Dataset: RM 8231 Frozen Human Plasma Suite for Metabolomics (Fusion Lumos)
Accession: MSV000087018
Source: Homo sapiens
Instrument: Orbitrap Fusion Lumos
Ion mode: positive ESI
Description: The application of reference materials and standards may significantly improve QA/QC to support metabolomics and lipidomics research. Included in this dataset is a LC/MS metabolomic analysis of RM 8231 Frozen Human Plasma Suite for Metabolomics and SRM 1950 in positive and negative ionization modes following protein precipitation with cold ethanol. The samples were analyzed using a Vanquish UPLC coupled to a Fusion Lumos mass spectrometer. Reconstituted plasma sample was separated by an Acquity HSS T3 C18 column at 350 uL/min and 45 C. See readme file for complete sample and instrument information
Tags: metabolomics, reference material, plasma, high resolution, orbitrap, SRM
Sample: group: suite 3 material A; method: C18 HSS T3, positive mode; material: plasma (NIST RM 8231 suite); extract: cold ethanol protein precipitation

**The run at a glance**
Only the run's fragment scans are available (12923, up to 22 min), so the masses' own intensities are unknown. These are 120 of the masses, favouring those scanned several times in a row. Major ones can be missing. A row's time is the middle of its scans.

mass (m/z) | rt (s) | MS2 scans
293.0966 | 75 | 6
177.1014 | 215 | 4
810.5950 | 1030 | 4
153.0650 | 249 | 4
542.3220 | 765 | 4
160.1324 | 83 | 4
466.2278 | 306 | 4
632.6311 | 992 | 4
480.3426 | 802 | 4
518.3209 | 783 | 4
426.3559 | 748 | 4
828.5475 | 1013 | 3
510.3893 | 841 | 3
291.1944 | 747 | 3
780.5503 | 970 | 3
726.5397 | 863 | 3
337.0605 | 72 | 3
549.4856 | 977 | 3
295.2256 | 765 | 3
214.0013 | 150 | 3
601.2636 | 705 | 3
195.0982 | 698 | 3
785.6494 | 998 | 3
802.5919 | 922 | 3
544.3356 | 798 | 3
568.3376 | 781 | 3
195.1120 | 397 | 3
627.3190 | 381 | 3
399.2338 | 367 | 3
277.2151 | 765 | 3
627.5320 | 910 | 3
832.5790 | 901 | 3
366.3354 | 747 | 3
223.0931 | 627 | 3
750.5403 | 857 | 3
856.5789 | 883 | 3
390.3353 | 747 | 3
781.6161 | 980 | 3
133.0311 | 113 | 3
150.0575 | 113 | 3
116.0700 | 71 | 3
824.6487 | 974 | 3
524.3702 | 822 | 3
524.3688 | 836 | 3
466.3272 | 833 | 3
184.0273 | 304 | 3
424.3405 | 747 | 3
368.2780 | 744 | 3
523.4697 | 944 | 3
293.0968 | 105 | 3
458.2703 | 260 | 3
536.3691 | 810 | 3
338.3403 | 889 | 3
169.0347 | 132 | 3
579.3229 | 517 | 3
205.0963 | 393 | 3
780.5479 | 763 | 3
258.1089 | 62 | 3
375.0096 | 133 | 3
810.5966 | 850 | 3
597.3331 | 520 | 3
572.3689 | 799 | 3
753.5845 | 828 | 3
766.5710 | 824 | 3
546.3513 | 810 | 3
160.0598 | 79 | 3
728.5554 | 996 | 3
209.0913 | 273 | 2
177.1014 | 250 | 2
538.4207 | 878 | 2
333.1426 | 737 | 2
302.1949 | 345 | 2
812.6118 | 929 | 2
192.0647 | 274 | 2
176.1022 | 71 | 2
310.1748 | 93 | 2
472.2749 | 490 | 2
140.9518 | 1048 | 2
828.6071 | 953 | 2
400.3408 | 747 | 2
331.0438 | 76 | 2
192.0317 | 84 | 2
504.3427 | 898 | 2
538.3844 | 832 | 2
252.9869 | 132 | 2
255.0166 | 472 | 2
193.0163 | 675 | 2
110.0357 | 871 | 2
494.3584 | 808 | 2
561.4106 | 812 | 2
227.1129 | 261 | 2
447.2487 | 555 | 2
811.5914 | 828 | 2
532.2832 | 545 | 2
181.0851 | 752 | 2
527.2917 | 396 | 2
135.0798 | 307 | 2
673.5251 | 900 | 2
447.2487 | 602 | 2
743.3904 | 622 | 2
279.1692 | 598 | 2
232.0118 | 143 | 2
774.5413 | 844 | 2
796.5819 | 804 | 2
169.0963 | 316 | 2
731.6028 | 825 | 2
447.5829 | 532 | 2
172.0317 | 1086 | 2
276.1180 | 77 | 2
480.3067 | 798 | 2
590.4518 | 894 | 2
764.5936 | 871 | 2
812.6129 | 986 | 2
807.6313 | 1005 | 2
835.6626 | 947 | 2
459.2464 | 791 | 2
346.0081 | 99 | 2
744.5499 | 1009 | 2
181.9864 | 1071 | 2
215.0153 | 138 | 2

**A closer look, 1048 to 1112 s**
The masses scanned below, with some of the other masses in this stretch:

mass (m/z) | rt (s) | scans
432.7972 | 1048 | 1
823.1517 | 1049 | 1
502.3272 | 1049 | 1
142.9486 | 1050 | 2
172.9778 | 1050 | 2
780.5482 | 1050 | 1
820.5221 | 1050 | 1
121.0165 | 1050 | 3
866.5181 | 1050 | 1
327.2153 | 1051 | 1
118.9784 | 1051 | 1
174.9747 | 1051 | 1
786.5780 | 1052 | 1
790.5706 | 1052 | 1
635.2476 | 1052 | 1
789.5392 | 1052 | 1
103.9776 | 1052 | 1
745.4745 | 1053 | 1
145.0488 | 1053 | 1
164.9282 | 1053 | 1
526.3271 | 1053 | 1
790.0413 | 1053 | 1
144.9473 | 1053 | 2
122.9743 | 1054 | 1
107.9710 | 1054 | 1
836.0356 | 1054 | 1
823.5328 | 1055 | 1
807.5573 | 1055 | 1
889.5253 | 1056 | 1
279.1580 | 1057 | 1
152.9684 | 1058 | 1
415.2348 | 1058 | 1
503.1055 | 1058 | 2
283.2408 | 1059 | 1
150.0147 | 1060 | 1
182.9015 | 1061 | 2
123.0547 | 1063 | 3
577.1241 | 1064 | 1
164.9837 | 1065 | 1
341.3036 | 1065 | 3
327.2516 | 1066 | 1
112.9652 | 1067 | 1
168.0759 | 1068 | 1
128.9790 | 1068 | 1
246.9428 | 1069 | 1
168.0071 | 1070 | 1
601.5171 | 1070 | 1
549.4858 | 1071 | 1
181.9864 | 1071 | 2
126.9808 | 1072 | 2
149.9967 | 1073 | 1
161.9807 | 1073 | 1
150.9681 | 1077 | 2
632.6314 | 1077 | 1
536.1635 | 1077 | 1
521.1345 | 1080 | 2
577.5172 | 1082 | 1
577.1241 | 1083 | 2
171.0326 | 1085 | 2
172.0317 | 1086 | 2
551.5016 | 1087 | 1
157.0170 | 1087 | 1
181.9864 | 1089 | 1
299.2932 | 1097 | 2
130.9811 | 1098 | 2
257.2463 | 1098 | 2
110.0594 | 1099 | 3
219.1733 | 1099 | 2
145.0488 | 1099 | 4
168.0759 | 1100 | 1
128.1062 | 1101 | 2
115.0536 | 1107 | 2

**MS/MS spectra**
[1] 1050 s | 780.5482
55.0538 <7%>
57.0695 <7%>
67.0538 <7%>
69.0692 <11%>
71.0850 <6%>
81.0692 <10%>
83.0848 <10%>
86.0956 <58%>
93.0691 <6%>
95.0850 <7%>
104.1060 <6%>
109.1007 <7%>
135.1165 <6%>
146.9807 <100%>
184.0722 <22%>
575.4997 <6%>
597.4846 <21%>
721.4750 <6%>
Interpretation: Ion C42H80NNaO8P+, likely [M+Na]+ of C42H80NO8P; structure open. Class: Glycerophospholipids.
Fragment ions:
55.0538 C4H7+
57.0695 C4H9+
67.0538 C5H7+
69.0692 C5H9+
71.0850 C5H11+
81.0692 C6H9+
83.0848 C6H11+
86.0956 C5H12N+
93.0691 C7H9+
95.0850 C7H11+
104.1060 C5H14NO+
109.1007 C8H13+
135.1165 C10H15+
146.9807 C2H5NaO4P+
575.4997 C37H67O4+
597.4846 C39H65O4+
721.4750 C39H71NaO8P+ (loss of C3H9N)

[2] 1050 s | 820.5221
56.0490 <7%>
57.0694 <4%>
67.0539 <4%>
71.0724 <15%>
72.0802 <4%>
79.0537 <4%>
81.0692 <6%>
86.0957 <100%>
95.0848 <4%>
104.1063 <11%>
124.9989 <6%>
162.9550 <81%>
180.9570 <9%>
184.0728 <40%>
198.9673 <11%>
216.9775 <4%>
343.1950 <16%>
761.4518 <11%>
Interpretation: Low-mass fragments fit 104.1063 C5H14NO+, 86.0957 C5H12N+, 81.0692 C6H9+, 56.0490 C3H6N+.

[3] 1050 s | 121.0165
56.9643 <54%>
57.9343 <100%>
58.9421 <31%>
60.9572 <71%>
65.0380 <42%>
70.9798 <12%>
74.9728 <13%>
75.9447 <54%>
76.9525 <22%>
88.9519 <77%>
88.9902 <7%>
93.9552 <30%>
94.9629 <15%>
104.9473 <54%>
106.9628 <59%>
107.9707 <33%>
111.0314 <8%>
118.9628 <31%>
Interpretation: Likely inorganic or metal-containing ion.

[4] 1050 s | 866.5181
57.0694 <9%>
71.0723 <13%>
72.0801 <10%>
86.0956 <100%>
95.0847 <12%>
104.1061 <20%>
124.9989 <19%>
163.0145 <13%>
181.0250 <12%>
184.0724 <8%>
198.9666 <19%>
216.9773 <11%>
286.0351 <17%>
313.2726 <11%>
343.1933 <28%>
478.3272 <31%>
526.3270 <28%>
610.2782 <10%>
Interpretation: Low-mass fragments fit 104.1061 C5H14NO+, 95.0847 C7H11+, 86.0956 C5H12N+, 72.0801 C4H10N+, 57.0694 C4H9+. Commonly read as 104.1061 (choline), though other structures fit.

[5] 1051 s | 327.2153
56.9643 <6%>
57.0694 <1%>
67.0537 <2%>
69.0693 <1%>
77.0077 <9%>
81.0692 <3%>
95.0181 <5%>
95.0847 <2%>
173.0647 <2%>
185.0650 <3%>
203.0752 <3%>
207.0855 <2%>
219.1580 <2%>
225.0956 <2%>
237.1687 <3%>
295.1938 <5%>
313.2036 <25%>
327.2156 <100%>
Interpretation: Low-mass fragments fit 95.0847 C7H11+, 81.0692 C6H9+, 69.0693 C5H9+, 67.0537 C5H7+, 57.0694 C4H9+.

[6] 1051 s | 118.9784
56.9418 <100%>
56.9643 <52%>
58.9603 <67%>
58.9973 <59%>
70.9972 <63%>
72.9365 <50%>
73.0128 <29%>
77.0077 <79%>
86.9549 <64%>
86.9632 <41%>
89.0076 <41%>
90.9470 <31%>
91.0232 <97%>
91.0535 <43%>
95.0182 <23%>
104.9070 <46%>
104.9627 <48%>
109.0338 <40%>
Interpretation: Likely iron adduct ion: FeC2H7O2+. This scan alone may not settle the call.

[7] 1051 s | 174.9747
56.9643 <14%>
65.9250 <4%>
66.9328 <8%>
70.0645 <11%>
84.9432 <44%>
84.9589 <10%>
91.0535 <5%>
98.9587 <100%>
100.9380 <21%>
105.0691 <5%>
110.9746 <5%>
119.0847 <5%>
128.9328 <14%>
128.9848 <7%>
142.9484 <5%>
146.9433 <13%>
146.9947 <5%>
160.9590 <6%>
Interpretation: Likely inorganic or metal-containing ion.

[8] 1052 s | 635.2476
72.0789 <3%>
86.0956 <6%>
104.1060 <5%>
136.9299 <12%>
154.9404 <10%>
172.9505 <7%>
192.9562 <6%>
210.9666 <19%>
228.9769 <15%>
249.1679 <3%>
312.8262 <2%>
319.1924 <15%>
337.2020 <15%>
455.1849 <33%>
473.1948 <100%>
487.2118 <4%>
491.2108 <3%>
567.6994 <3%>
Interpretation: Neutral losses: C6H10O5 to 473.1948, C6H12O6 to 455.1849. Low-mass fragments fit 104.1060 C5H14NO+, 86.0956 C5H12N+.

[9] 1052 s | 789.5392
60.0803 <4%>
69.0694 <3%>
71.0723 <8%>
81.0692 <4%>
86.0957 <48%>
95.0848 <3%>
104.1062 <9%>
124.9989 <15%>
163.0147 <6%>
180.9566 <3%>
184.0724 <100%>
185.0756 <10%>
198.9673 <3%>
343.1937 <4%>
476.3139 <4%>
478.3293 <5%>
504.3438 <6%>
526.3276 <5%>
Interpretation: Low-mass fragments fit 104.1062 C5H14NO+, 86.0957 C5H12N+.

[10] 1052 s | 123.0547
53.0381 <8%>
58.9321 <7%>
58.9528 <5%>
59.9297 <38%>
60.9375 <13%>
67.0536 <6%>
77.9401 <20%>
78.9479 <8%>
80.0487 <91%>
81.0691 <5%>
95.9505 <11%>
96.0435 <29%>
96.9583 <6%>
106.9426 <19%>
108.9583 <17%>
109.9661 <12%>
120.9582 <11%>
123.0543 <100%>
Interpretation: Ion formula probably C6H7N2O+. This spectrum alone may not be enough to confirm it.

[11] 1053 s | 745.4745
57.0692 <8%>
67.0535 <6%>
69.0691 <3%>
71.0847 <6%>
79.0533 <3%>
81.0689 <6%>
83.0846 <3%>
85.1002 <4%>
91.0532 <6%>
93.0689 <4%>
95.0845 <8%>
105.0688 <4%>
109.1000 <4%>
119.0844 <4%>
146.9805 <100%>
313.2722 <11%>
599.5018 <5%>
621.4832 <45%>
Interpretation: Ion formula probably C41H71NaO8P+. This ion alone may not settle the call.
Fragment ions:
57.0692 C4H9+
67.0535 C5H7+
71.0847 C5H11+
81.0689 C6H9+
85.1002 C6H13+
91.0532 C7H7+
93.0689 C7H9+
95.0845 C7H11+
119.0844 C9H11+
146.9805 C2H5NaO4P+
313.2722 C19H37O3+

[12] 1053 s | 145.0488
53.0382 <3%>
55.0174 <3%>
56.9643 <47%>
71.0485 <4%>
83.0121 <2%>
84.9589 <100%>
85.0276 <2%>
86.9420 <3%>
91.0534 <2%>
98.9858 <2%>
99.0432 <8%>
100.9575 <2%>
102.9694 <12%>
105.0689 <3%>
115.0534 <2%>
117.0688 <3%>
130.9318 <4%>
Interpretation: Composition C6H9O4+; not identified further. This scan alone may not settle the call. Much of the strong signal is not assigned to this ion.

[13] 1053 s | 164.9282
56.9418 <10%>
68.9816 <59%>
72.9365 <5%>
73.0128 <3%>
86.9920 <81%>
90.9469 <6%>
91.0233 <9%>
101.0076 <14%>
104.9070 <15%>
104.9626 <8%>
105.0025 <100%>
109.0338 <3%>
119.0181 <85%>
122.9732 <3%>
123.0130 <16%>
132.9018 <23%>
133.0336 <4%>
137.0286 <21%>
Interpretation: Neutral losses: CH4O to 132.9018, C2H4O2 to 104.9070.

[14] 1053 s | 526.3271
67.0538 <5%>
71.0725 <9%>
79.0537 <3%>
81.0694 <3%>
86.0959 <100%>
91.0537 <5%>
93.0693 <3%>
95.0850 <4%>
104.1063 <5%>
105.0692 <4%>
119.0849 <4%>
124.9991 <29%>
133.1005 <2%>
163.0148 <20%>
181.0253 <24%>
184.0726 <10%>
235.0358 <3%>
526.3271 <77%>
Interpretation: Candidate ion formulas, none certain: C28H49NO6P+, score 0.62. If right, neutral C28H48NO6P, [M+H]+. Assuming C28H49NO6P+: fragments: 184.0726 C5H15NO4P+, 181.0253 C5H10O5P+, 163.0148 C5H8O4P+, 124.9991 C2H6O4P+, 119.0849 C9H11+, 104.1063 C5H14NO+, 91.0537 C7H7+, 86.0959 C5H12N+, 67.0538 C5H7+.

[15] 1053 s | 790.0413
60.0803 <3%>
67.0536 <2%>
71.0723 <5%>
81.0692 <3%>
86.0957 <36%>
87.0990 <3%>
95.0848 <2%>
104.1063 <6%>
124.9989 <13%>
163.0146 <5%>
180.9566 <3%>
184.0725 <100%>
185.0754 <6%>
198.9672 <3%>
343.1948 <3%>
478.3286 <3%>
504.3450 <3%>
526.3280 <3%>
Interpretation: Low-mass fragments fit 104.1063 C5H14NO+, 86.0957 C5H12N+.

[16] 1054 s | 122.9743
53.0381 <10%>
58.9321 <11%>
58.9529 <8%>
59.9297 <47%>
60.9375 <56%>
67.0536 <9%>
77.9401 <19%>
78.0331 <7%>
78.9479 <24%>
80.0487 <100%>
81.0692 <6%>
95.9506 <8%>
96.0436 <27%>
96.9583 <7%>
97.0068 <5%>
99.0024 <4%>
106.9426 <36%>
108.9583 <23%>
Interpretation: No confident match or formula.

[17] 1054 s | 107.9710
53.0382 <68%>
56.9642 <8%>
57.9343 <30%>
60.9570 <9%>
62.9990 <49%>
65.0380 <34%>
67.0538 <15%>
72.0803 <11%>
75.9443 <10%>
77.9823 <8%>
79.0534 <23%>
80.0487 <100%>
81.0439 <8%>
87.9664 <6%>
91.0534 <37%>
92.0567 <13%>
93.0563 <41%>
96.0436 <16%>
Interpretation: Neutral losses: CH4O to 75.9443.

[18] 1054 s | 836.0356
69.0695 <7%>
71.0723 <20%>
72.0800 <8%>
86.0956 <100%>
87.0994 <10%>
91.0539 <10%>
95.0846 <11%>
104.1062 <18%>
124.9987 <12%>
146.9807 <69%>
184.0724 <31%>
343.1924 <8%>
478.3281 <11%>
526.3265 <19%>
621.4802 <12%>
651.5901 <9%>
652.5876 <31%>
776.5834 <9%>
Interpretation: Low-mass fragments fit 104.1062 C5H14NO+, 95.0846 C7H11+, 91.0539 C7H7+, 86.0956 C5H12N+, 72.0800 C4H10N+, 69.0695 C5H9+. Commonly read as 104.1062 (choline), though other structures fit.

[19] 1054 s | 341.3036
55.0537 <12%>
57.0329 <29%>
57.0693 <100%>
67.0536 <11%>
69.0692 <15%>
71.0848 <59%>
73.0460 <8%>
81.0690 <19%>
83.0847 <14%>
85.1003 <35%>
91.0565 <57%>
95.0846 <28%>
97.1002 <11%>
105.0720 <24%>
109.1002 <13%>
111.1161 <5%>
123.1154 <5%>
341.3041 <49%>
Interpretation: Probably MG 18:0, C21H42O4, as [M+H-H2O]+.
Fragment ions:
55.0537 C4H7+
57.0329 C3H5O+
57.0693 C4H9+
67.0536 C5H7+
69.0692 C5H9+
71.0848 C5H11+
81.0690 C6H9+
83.0847 C6H11+
85.1003 C6H13+
95.0846 C7H11+
97.1002 C7H13+
109.1002 C8H13+
111.1161 C8H15+
123.1154 C9H15+
341.3041 C21H41O3+ precursor

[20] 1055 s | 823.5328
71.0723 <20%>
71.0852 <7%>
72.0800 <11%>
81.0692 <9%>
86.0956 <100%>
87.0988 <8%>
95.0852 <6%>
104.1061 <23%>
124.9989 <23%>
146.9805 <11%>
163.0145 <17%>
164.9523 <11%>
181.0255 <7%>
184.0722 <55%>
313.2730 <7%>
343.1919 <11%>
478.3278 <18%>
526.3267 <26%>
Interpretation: Low-mass fragments fit 104.1061 C5H14NO+, 95.0852 C7H11+, 86.0956 C5H12N+, 81.0692 C6H9+, 72.0800 C4H10N+, 71.0852 C5H11+. Commonly read as 104.1061 (choline), though other structures fit.

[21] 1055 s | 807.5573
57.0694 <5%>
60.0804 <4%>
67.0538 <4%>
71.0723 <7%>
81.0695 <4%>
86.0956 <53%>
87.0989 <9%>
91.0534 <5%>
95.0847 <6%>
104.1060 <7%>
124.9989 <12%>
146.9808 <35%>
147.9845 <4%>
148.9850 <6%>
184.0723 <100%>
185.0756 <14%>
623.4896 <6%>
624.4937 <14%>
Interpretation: Low-mass fragments fit 104.1060 C5H14NO+, 95.0847 C7H11+, 86.0956 C5H12N+, 57.0694 C4H9+.

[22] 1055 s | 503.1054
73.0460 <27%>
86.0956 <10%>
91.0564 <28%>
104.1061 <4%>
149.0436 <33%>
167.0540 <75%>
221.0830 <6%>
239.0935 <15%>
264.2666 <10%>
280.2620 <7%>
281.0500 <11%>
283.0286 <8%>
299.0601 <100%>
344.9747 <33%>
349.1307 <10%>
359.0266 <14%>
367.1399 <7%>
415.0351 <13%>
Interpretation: Low-mass fragments fit 149.0436 C5H9O5+, 86.0956 C5H12N+.

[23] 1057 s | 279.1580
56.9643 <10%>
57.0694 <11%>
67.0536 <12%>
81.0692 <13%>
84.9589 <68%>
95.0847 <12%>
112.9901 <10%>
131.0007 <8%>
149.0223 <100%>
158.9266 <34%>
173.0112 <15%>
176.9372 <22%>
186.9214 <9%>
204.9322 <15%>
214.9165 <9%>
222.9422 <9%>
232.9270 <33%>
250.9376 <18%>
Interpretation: Composition C16H23O4+; not identified further. Much of the strong signal is not assigned to this ion.

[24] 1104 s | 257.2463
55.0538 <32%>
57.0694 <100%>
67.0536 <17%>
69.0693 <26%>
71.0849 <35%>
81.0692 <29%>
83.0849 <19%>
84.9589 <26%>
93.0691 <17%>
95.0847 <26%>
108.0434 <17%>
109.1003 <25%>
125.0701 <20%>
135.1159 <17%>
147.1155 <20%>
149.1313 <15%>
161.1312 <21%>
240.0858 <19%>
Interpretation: Composition C16H33O2+; not identified further.
Structure candidates for C16H32O2 [M+H]+, most likely first:
Palmitic acid, CCCCCCCCCCCCCCCC(=O)O: 0.07
not listed: 0.93
Fragment ions:
55.0538 C4H7+
57.0694 C4H9+
67.0536 C5H7+
69.0693 C5H9+
71.0849 C5H11+
81.0692 C6H9+
83.0849 C6H11+
93.0691 C7H9+
95.0847 C7H11+
109.1003 C8H13+
135.1159 C10H15+

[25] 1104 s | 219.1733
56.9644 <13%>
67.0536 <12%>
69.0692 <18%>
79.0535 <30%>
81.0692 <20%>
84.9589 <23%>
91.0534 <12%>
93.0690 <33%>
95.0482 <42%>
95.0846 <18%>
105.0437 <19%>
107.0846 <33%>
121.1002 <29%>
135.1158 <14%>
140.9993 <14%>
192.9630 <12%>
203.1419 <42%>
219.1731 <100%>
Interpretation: Composition C15H23O+; not identified further.
Structure candidates, most likely first:
3,5-Di-tert-butyl-4-hydroxybenzyl alcohol, CC(C)(C)c1cc(CO)cc(C(C)(C)C)c1O as [M+H-H2O]+: 0.19
Muurolladie-3-One, CC1=CC2C(CC1=O)C(C)=CCC2C(C)C as [M+H]+: 0.04
not listed: 0.77
Fragment ions:
67.0536 C5H7+
69.0692 C5H9+
79.0535 C6H7+
81.0692 C6H9+
91.0534 C7H7+
93.0690 C7H9+
95.0482 C6H7O+
95.0846 C7H11+
107.0846 C8H11+
121.1002 C9H13+ (loss of C6H10O)
135.1158 C10H15+ (loss of C5H8O)
203.1419 C14H19O+ (loss of CH4)
219.1731 C15H23O+ precursor

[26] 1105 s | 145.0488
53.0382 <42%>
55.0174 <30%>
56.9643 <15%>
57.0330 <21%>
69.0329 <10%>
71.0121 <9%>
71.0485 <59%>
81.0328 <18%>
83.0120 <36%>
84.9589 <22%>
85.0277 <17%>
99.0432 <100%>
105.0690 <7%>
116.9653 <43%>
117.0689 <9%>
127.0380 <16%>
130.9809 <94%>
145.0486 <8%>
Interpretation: Composition C6H9O4+; not identified further. May be an in-source fragment.
Fragment ions:
53.0382 C4H5+ (loss of C2H4O4)
55.0174 C3H3O+ (loss of C3H6O3)
57.0330 C3H5O+ (loss of C3H4O3)
69.0329 C4H5O+ (loss of C2H4O3)
71.0121 C3H3O2+ (loss of C3H6O2)
71.0485 C4H7O+ (loss of C2H2O3)
81.0328 C5H5O+ (loss of CH2O2 + H2O)
83.0120 C4H3O2+ (loss of C2H6O2)
85.0277 C4H5O2+ (loss of C2H4O2)
99.0432 C5H7O2+ (loss of CH2O2)
127.0380 C6H7O3+ (loss of H2O)
145.0486 C6H9O4+ precursor

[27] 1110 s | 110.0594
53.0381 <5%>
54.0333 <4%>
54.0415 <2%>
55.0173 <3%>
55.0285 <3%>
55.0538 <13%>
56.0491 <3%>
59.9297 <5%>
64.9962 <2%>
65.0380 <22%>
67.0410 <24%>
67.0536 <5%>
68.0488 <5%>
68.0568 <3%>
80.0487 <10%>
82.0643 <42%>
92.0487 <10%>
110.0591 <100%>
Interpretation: Composition C6H8NO+; not identified further.
Fragment ions:
53.0381 C4H5+ (loss of C2H3NO)
54.0333 C3H4N+ (loss of C3H4O)
55.0173 C3H3O+ (loss of C3H5N)
55.0538 C4H7+ (loss of C2HNO)
56.0491 C3H6N+ (loss of C3H2O)
65.0380 C5H5+ (loss of CH3NO)
67.0536 C5H7+ (loss of HNCO)
68.0488 C4H6N+ (loss of C2H2O)
80.0487 C5H6N+ (loss of CH2O)
82.0643 C5H8N+ (loss of CO)
92.0487 C6H6N+ (loss of H2O)
110.0591 C6H8NO+ precursor

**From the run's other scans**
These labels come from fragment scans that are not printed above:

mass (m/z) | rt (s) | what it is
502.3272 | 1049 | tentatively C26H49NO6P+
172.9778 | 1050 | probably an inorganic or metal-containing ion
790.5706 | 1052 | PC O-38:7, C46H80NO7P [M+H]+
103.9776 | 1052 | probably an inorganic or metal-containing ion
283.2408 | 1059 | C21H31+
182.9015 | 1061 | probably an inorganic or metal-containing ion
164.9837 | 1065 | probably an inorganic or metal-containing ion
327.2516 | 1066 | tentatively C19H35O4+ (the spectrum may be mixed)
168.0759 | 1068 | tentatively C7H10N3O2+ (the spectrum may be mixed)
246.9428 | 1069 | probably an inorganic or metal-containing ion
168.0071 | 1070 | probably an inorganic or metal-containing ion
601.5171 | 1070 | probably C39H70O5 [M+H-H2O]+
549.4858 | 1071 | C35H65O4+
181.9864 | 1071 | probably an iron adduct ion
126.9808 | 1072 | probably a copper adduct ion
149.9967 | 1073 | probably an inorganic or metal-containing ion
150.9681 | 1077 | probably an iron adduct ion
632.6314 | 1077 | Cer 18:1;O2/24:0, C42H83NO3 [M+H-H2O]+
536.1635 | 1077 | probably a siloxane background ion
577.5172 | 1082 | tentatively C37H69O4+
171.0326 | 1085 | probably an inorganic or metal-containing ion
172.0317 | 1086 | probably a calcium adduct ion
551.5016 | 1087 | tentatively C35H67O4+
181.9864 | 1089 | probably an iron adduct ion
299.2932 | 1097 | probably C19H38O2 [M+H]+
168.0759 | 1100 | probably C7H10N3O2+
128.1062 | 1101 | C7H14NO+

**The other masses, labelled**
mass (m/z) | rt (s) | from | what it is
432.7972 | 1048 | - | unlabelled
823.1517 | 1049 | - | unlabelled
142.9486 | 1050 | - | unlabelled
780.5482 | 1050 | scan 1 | probably C42H80NO8P [M+Na]+
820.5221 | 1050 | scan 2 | unlabelled
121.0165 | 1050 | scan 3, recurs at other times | probably an inorganic or metal-containing ion (perhaps background, or a peak's tail)
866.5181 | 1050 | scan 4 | unlabelled
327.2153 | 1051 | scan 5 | unlabelled
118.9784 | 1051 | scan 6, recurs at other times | probably an iron adduct ion (perhaps background, or a peak's tail)
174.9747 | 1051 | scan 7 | probably an inorganic or metal-containing ion
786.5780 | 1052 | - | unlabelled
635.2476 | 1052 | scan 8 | unlabelled
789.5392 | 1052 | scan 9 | unlabelled
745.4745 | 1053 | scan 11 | tentatively C41H71NaO8P+
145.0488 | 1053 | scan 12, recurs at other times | probably C6H9O4+ (the spectrum may be mixed) (perhaps background, or a peak's tail)
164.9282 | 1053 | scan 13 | unlabelled
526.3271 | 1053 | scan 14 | unlabelled
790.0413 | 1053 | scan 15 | unlabelled
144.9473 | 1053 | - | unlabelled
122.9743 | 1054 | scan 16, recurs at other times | unlabelled (perhaps background, or a peak's tail)
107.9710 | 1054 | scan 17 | unlabelled
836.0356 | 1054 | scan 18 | unlabelled
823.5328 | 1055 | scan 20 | unlabelled
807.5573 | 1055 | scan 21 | unlabelled
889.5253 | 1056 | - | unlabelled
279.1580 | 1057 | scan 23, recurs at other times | probably C16H23O4+ (the spectrum may be mixed) (perhaps background, or a peak's tail)
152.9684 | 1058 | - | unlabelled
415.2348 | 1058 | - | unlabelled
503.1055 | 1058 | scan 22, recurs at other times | unlabelled (perhaps background, or a peak's tail)
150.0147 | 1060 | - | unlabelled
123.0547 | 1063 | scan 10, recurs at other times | tentatively C6H7N2O+ (perhaps background, or a peak's tail)
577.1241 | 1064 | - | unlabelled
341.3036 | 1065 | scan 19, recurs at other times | likely MG 18:0, C21H42O4 [M+H-H2O]+ (perhaps background, or a peak's tail)
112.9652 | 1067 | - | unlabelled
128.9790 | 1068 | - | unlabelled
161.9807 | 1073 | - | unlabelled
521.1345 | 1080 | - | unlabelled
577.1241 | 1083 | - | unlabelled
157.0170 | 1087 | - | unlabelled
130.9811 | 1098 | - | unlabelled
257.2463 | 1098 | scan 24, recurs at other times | C16H33O2+ (perhaps background, or a peak's tail)
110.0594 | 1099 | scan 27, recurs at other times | C6H8NO+ (perhaps background, or a peak's tail)
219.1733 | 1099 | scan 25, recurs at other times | C15H23O+ (perhaps background, or a peak's tail)
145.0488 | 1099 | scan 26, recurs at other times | C6H9O4+ (perhaps background, or a peak's tail)
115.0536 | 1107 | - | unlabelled